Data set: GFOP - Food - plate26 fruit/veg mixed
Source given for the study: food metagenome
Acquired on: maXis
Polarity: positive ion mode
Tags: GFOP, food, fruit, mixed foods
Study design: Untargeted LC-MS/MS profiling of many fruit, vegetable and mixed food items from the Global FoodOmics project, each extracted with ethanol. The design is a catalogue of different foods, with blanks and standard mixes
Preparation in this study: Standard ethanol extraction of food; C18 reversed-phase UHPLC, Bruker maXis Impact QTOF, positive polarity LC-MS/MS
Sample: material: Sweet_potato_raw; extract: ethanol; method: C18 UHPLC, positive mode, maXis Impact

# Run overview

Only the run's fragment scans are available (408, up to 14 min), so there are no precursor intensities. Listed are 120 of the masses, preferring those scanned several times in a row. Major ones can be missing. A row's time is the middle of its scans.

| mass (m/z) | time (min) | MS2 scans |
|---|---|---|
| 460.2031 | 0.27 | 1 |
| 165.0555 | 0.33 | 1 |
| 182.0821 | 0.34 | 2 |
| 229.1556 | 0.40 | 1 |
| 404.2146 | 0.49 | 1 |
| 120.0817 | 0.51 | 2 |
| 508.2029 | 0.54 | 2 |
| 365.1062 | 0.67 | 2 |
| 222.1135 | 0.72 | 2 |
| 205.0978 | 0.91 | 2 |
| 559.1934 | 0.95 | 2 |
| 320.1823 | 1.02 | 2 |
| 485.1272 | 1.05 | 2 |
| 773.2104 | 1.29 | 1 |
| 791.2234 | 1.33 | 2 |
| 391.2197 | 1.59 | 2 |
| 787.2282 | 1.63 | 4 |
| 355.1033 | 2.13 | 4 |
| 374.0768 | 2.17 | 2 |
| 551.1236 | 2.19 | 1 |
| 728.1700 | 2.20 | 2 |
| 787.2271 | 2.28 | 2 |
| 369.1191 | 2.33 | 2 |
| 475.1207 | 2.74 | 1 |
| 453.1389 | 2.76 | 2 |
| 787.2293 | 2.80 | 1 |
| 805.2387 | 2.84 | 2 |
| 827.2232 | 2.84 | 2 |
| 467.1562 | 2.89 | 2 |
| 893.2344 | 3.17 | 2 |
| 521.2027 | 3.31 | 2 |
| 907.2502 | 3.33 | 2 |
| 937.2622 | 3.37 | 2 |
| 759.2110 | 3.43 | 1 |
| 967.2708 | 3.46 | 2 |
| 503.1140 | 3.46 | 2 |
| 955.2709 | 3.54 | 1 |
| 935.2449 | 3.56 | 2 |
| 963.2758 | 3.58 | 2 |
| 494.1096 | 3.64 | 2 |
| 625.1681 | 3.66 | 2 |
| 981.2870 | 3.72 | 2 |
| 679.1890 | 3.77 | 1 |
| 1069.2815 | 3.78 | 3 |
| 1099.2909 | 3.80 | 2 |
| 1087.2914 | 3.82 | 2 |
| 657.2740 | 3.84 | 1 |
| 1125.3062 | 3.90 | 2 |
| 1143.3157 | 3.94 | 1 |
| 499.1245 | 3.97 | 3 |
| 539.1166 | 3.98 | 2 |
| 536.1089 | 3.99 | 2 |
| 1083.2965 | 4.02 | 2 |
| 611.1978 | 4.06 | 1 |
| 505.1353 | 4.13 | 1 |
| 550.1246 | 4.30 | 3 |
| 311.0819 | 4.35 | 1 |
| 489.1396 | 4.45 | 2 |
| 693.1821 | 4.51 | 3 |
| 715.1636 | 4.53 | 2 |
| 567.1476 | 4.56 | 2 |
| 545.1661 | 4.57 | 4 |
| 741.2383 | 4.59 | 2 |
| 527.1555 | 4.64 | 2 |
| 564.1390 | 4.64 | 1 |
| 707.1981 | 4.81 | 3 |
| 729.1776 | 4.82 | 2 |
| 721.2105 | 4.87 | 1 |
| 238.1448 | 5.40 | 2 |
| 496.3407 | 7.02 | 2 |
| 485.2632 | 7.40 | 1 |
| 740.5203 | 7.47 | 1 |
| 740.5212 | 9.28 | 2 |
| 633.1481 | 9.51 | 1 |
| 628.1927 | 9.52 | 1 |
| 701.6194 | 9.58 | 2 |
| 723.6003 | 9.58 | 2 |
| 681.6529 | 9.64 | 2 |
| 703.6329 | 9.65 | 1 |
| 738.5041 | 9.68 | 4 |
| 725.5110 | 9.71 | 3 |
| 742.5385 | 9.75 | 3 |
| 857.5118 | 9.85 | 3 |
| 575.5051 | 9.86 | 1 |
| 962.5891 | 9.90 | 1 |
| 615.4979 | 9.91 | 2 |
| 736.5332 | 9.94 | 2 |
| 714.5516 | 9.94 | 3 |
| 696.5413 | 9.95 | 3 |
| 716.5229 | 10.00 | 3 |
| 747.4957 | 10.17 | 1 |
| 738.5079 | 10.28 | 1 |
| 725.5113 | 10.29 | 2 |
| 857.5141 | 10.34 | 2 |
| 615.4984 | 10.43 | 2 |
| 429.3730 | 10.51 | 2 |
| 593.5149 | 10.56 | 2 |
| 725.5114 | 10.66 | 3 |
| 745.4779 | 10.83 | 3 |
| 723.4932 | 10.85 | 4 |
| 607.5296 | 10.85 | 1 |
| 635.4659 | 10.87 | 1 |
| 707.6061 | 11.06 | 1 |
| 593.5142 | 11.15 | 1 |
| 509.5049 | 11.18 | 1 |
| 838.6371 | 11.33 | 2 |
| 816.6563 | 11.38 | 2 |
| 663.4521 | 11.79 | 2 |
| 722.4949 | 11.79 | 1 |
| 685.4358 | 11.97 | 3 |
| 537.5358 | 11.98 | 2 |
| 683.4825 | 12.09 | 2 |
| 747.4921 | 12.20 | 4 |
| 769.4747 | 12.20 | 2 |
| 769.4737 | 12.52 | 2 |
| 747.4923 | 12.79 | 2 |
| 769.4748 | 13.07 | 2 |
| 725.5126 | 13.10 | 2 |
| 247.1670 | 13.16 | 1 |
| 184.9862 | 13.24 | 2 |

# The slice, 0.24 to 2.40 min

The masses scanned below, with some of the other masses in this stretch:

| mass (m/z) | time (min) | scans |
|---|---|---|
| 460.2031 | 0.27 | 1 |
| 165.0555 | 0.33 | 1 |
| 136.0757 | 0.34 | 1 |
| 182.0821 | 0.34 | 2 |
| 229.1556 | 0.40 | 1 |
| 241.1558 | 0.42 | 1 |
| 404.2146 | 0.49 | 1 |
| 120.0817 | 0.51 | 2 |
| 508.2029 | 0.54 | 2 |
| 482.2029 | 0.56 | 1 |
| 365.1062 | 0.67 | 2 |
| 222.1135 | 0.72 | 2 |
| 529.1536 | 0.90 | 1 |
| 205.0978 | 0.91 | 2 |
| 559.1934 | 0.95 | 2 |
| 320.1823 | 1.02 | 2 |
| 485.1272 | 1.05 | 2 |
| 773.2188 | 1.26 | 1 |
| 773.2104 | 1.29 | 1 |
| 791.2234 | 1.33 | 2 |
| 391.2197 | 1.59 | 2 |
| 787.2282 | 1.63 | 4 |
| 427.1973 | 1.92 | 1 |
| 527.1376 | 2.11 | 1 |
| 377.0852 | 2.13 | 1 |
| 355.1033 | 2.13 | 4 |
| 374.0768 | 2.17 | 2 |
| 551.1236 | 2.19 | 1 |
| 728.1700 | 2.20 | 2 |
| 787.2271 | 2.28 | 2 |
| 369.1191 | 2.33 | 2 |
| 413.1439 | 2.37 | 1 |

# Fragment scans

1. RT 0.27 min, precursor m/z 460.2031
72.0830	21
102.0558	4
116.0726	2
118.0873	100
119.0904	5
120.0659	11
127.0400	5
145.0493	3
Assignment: Fragments with one fitting formula: 120.0659 C4H10NO3+, 118.0873 C5H12NO2+, 72.0830 C4H10N+. Ranked ion formulas (unconfirmed): C17H34NO13+, score 0.53. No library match.

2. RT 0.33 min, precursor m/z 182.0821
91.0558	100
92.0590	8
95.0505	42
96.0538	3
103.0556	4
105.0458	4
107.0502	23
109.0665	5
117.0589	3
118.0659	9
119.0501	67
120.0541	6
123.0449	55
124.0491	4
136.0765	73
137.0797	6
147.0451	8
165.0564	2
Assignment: Level 2: Tyrosine | C9H11NO3 | [M+H]+ | c1cc(O)ccc1CC(N)C(=O)O.
Peak formulas, by exact mass:
91.0558: C7H7+ benzyl/tropylium
95.0505: C6H7O+ (*c1ccc(O)cc1)
103.0556: C8H7+
107.0502: C7H7O+ hydroxybenzyl
109.0665: C7H9O+ (*Cc1ccc(O)cc1)
118.0659: C8H8N+
119.0501: C8H7O+
123.0449: C7H7O2+
136.0765: C8H10NO+ tyrosine immonium
147.0451: C9H7O2+
165.0564: C9H9O3+

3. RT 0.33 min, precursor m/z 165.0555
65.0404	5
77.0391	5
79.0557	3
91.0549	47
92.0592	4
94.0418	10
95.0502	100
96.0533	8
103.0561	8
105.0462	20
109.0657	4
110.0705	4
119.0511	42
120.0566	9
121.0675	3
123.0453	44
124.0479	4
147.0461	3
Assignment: Elutes with scan 2, and together they fit one molecule, C9H11NO3, as [M+H]+ there and [M+H-NH3]+ here. So this ion is probably C9H9O3+.
Peak formulas, by exact mass:
65.0404: C5H5+
77.0391: C6H5+
91.0549: C7H7+
95.0502: C6H7O+
103.0561: C8H7+
119.0511: C8H7O+
123.0453: C7H7O2+

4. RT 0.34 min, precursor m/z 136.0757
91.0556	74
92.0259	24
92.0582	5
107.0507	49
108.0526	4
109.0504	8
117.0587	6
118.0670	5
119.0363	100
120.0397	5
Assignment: Ion formula C8H10NO+; adduct and structure open. Possibly formed in the source. (p = 0.91).
Peak formulas, by exact mass:
91.0556: C7H7+
107.0507: C7H7O+
118.0670: C8H8N+

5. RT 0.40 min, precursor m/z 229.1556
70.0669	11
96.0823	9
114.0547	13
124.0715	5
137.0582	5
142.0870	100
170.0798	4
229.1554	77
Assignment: Tentatively Tmap, CC(C(=O)N1CCCC1C(=O)[O-])[N+](C)(C)C (C11H21N2O3, [M]+). (p = 0.67).
Peak formulas, by exact mass:
70.0669: C4H8N+
96.0823: C6H10N+
114.0547: C5H8NO2+
142.0870: C7H12NO2+
229.1554: precursor
Chance of each structure:
Tmap, CC(C(=O)N1CCCC1C(=O)[O-])[N+](C)(C)C as [M]+ (67%)
C[N+](C)(C)CCC(=O)N1CCCC1C(=O)O as [M]+ (in silico) (3%)
something else (30%)

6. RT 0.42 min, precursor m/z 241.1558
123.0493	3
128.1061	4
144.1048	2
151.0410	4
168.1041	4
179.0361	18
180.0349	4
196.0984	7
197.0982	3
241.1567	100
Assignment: Ion formula C12H21N2O3+; adduct and structure open. A better scan would help confirm this.

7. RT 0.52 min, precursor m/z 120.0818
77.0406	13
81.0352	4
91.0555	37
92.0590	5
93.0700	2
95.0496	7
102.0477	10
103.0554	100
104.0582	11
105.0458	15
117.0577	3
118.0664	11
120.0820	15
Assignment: Ion formula C8H10N+; adduct and structure open. (p = 1.00).
Peak formulas, by exact mass:
77.0406: C6H5+
91.0555: C7H7+
103.0554: C8H7+
120.0820: precursor

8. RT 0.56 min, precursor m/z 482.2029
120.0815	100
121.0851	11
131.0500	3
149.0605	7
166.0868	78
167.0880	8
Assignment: Ranked ion formulas (unconfirmed): C23H32NO10+, score 0.24. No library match.

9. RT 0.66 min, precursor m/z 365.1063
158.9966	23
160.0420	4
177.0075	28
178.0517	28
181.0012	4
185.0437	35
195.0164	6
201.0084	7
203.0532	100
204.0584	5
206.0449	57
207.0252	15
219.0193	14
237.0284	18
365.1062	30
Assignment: Ion formula C12H22NaO11+; adduct and structure open. (p = 0.92).
Peak formulas, by exact mass:
181.0012: C4H5O8+
185.0437: C6H10NaO5+
195.0164: C5H7O8+
203.0532: C6H12NaO6+
237.0284: C7H9O9+
365.1062: precursor

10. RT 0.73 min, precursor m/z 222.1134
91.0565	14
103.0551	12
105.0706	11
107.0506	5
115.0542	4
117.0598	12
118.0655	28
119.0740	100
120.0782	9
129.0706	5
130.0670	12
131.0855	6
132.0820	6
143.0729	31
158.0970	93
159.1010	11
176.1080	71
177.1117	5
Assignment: Tentatively 2-(2-oxopropylamino)-3-phenylpropanoic acid, CC(=O)CNC(Cc1ccccc1)C(=O)O (C12H15NO3, [M+H]+). (p = 0.63). Likely class: Carboxylic acids and derivatives.
Peak formulas, by exact mass:
91.0565: C7H7+
103.0551: C8H7+
105.0706: C8H9+
107.0506: C7H7O+
115.0542: C9H7+
118.0655: C8H8N+
129.0706: C10H9+
130.0670: C9H8N+
131.0855: C10H11+
132.0820: C9H10N+
143.0729: C7H11O3+
158.0970: C11H12N+
176.1080: C11H14NO+
Chance of each structure for C12H15NO3 [M+H]+:
2-(2-oxopropylamino)-3-phenylpropanoic acid, CC(=O)CNC(Cc1ccccc1)C(=O)O (63%)
something else (37%)

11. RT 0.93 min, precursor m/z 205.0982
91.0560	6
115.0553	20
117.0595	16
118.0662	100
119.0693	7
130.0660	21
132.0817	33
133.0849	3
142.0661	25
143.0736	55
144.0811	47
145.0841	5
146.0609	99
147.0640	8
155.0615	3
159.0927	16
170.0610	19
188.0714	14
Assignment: [M+H]+ of Tryptophan (C11H12N2O2); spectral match. NC(Cc1c[nH]c2ccccc12)C(=O)O. (Organoheterocyclic compounds / Indoles and derivatives).
Peak formulas, by exact mass:
91.0560: C7H7+
115.0553: C9H7+
118.0662: C8H8N+ (*c1c[nH]c2ccccc12)
130.0660: C9H8N+ indolylmethyl (quinolinium)
132.0817: C9H10N+ (*Cc1c[nH]c2ccccc12)
142.0661: C10H8N+
144.0811: C10H10N+
146.0609: C9H8NO+
159.0927: C10H11N2+ tryptophan immonium
170.0610: C11H8NO+
188.0714: C11H10NO2+

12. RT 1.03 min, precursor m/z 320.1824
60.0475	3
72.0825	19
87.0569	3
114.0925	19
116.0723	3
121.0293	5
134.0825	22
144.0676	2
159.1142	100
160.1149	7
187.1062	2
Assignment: Likely formula C13H25N3O6 ([M+H]+, ion C13H26N3O6+). (p = 0.98).
Peak formulas, by exact mass:
72.0825: C4H10N+
114.0925: C6H12NO+
121.0293: C7H5O2+
134.0825: C5H12NO3+
159.1142: C7H15N2O2+

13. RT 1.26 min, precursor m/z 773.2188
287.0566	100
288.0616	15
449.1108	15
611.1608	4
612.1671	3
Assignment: Ion formula C33H41O21+; adduct and structure open. (p = 1.00). Likely class: Flavonoids.
Peak formulas, by exact mass:
287.0566: C15H11O6+
449.1108: C21H21O11+
611.1608: C27H31O16+

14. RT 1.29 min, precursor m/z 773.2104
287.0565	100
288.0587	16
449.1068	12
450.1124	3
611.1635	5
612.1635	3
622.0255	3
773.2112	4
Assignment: Ion formula C33H41O21+; adduct and structure open. (p = 1.00). Likely class: Flavonoids.
Peak formulas, by exact mass:
287.0565: C15H11O6+
449.1068: C21H21O11+
611.1635: C27H31O16+
773.2112: precursor

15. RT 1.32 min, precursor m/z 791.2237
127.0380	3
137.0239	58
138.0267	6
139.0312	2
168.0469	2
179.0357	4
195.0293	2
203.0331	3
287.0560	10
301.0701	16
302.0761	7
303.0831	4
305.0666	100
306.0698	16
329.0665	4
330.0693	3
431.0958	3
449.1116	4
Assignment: Best ion formula, uncertain: C33H43O22+. This ion alone may not settle the call. (p = 0.53).
Peak formulas, by exact mass:
137.0239: C7H5O3+
287.0560: C15H11O6+
305.0666: C15H13O7+
329.0665: C17H13O7+

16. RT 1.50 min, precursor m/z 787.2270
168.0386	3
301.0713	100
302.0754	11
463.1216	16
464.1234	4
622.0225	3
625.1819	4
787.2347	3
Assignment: Likely formula C34H42O21 ([M+H]+, ion C34H43O21+). (p = 0.74). Likely class: Flavonoids.
Peak formulas, by exact mass:
301.0713: C16H13O6+
463.1216: C22H23O11+
787.2347: precursor

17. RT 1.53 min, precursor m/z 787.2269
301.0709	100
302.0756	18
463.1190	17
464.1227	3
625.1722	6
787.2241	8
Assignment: Likely formula C34H42O21 ([M+H]+, ion C34H43O21+). (p = 0.74). Likely class: Flavonoids.
Peak formulas, by exact mass:
301.0709: C16H13O6+
625.1722: C24H33O19+

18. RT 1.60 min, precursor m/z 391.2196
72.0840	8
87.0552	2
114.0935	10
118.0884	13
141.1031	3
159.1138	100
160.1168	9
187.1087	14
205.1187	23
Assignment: Likely formula C16H30N4O7 ([M+H]+, ion C16H31N4O7+). (p = 0.98). Likely class: Polypeptides.
Peak formulas, by exact mass:
114.0935: C6H12NO+
118.0884: C5H12NO2+
159.1138: C7H15N2O2+
187.1087: C8H15N2O3+
205.1187: C8H17N2O4+
Chance of each structure for C16H30N4O7 [M+H]+:
CC(C)C(NC(=O)C(CO)NC(=O)C(NC(=O)C(N)CO)C(C)C)C(=O)O (in silico) (20%)
something else (80%)

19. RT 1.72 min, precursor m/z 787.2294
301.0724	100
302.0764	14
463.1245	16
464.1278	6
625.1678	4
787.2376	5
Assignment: Likely formula C34H42O21 ([M+H]+, ion C34H43O21+). (p = 0.74). Likely class: Flavonoids.
Peak formulas, by exact mass:
301.0724: C16H13O6+
463.1245: C22H23O11+
787.2376: precursor

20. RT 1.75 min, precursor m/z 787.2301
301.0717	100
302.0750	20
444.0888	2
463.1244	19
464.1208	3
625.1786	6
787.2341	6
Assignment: Likely formula C34H42O21 ([M+H]+, ion C34H43O21+). (p = 0.74). Likely class: Flavonoids.
Peak formulas, by exact mass:
301.0717: C16H13O6+
463.1244: C22H23O11+
625.1786: C28H33O16+
787.2341: precursor

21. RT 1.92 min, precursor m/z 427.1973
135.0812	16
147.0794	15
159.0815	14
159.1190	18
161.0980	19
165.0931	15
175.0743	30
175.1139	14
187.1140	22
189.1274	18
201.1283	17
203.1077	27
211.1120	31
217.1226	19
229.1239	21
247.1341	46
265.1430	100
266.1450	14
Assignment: Likely formula C21H30O9 ([M+H]+, ion C21H31O9+). (p = 0.92).
Peak formulas, by exact mass:
135.0812: C9H11O+
159.0815: C11H11O+
159.1190: C12H15+
161.0980: C11H13O+
165.0931: C10H13O2+
175.1139: C12H15O+
187.1140: C13H15O+
189.1274: C13H17O+
201.1283: C14H17O+
203.1077: C13H15O2+
211.1120: C15H15O+
217.1226: C14H17O2+
229.1239: C15H17O2+
247.1341: C15H19O3+
265.1430: C15H21O4+

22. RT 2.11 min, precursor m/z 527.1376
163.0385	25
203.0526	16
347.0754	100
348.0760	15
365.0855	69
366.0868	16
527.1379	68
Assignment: [M+Na]+ of C21H28O14; a weak lead is O=C(C=Cc1ccc(O)c(O)c1)OC1C(OC2(CO)OC(CO)C(O)C2O)OC(CO)C(O)C1O or something close to it. (p = 0.52). Likely class: Cinnamic acids and derivatives.
Peak formulas, by exact mass:
347.0754: C15H16NaO8+
365.0855: C15H18NaO9+
527.1379: precursor
Chance of each structure for C21H28O14 [M+Na]+:
O=C(C=Cc1ccc(O)c(O)c1)OC1C(OC2(CO)OC(CO)C(O)C2O)OC(CO)C(O)C1O (12%)
something else (88%)

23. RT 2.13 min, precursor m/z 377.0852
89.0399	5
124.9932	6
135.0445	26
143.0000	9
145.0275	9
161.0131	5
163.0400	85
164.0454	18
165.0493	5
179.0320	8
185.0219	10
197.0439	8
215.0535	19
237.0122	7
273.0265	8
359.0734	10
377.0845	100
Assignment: Level 3: C16H18O9 | [M+Na]+ | Chlorogenic Acid or isomer | O=C(C=Cc1ccc(O)c(O)c1)OC1CC(O)(C(=O)O)CC(O)C1O The spectrum does not separate it from Cryptochlorogenic acid (O=C(C=Cc1ccc(O)c(O)c1)OC1C(O)CC(O)(C(=O)O)CC1O).
Peak formulas, by exact mass:
135.0445: C8H7O2+
163.0400: C9H7O3+
179.0320: C7H8NaO4+
185.0219: C9H6NaO3+
215.0535: C7H12NaO6+
377.0845: precursor

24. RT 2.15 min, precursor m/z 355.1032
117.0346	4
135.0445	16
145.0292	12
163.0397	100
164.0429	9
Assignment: Elutes with scan 23, and the two masses fit one molecule, C16H18O9, as [M+Na]+ there and [M+H]+ here. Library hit: Chlorogenic Acid; C16H18O9; [M+H]+; c1(O)cc(C=CC(=O)OC2CC(O)(C(=O)O)CC(O)C2O)ccc1O. The spectrum does not separate it from Cryptochlorogenic acid (O=C(C=Cc1ccc(O)c(O)c1)OC1C(O)CC(O)(C(=O)O)CC1O).
Peak formulas, by exact mass:
117.0346: C8H5O+
135.0445: C8H7O2+
145.0292: C9H5O2+
163.0397: C9H7O3+

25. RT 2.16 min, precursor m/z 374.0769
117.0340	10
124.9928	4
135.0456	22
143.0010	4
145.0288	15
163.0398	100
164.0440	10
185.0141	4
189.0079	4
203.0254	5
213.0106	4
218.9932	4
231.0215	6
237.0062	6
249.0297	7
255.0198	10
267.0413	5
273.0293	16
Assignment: Formula: undetermined. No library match.

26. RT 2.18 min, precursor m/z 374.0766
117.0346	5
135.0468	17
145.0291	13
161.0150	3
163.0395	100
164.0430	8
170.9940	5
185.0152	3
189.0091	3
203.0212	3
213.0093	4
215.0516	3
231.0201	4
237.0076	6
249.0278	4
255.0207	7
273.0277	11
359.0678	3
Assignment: Ranked ion formulas (unconfirmed): C13H17N3O8P+, score 0.12. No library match.

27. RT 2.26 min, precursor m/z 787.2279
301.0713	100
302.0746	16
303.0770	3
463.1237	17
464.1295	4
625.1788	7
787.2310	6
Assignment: Likely formula C34H42O21 ([M+H]+, ion C34H43O21+). (p = 0.74). Likely class: Flavonoids.
Peak formulas, by exact mass:
301.0713: C16H13O6+
463.1237: C22H23O11+
625.1788: C28H33O16+
787.2310: precursor

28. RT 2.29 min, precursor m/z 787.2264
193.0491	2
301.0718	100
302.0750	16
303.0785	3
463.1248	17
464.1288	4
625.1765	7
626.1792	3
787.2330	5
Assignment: Likely formula C34H42O21 ([M+H]+, ion C34H43O21+). (p = 0.74). Likely class: Flavonoids.
Peak formulas, by exact mass:
301.0718: C16H13O6+
463.1248: C22H23O11+
625.1765: C28H33O16+
787.2330: precursor

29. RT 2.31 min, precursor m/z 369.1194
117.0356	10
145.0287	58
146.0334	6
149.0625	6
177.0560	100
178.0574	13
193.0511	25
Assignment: [M+H]+ of C17H20O9: 3-O-Feruloylquinic acid, COc1cc(C=CC(=O)OC2CC(O)(C(=O)O)CC(O)C2O)ccc1O, or an isomer much like it. (p = 0.95). Likely class: Organooxygen compounds.
Peak formulas, by exact mass:
117.0356: C8H5O+
145.0287: C9H5O2+
149.0625: C9H9O2+
177.0560: C10H9O3+
193.0511: C10H9O4+
Chance of each structure for C17H20O9 [M+H]+:
3-O-Feruloylquinic acid, COc1cc(C=CC(=O)OC2CC(O)(C(=O)O)CC(O)C2O)ccc1O (34%)
COc1ccc(C=CC(=O)OC2CC(O)(C(=O)O)CC(O)C2O)cc1O (8%)
4-Feruloylquinic acid, COc1cc(C=CC(=O)OC2C(O)CC(O)(C(=O)O)CC2O)ccc1O (4%)
something else (54%)

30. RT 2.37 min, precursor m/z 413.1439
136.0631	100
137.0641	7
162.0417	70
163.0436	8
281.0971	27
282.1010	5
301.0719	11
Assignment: [M+H]+, C15H20N6O8, CC(O)C(NC(=O)Nc1ncnc2c1ncn2C1OC(CO)C(O)C1O)C(=O)O, N6-Threonylcarbamoyladenosine [level 2].
Peak formulas, by exact mass:
281.0971: C9H17N2O8+

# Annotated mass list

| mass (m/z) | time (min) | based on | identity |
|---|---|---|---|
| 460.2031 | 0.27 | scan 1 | unlabelled |
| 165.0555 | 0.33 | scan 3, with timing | probably [M+H-NH3]+ of the molecule that gives 182.0821 (putatively Tyrosine) |
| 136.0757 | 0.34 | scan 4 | C8H10NO+ |
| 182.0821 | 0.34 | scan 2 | putatively Tyrosine, C9H11NO3 [M+H]+ |
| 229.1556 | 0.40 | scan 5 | tentatively Tmap, C11H21N2O3 [M]+ |
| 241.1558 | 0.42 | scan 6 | probably C12H21N2O3+ |
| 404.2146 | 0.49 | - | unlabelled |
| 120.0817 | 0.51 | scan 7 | C8H10N+ |
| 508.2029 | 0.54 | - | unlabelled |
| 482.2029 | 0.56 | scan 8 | unlabelled |
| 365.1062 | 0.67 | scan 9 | C12H22NaO11+ |
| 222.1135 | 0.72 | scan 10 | tentatively 2-(2-oxopropylamino)-3-phenylpropanoic acid, C12H15NO3 [M+H]+ |
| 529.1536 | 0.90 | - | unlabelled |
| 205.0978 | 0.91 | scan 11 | putatively Tryptophan, C11H12N2O2 [M+H]+ |
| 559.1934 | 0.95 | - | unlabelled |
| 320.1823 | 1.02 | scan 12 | probably C13H25N3O6 [M+H]+ |
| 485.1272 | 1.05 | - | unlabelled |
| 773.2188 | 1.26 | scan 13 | C33H41O21+ |
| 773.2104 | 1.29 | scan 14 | C33H41O21+ |
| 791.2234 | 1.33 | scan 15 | tentatively C33H43O22+ |
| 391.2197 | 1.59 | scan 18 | probably C16H30N4O7 [M+H]+ |
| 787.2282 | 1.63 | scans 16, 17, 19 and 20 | probably C34H42O21 [M+H]+ |
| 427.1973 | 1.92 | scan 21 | probably C21H30O9 [M+H]+ |
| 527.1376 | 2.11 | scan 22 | tentatively O=C(C=Cc1ccc(O)c(O)c1)OC1C(OC2(CO)OC(CO)C(O)C2O)OC(CO)C(O)C1O or an isomer, C21H28O14 [M+Na]+ |
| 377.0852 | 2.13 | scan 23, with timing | probably [M+Na]+ of the molecule that gives 355.1033 (putatively Chlorogenic Acid or an isomer) |
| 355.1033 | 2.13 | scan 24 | putatively Chlorogenic Acid or an isomer, C16H18O9 [M+H]+ |
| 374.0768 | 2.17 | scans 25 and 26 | unlabelled |
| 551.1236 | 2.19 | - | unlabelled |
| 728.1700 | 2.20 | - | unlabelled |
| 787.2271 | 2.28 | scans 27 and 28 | probably C34H42O21 [M+H]+ |
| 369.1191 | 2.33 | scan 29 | 3-O-Feruloylquinic acid or an isomer, C17H20O9 [M+H]+ |
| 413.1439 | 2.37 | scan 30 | putatively N6-Threonylcarbamoyladenosine, C15H20N6O8 [M+H]+ |

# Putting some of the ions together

- At 0.34 min, 2 masses probably come from one molecule, putatively Tyrosine (C9H11NO3): 182.0821 [M+H]+ and 165.0555 [M+H-NH3]+.
- At 2.13 min, 2 masses probably come from one molecule, putatively Chlorogenic Acid or an isomer (C16H18O9): 355.1033 [M+H]+ and 377.0852 [M+Na]+.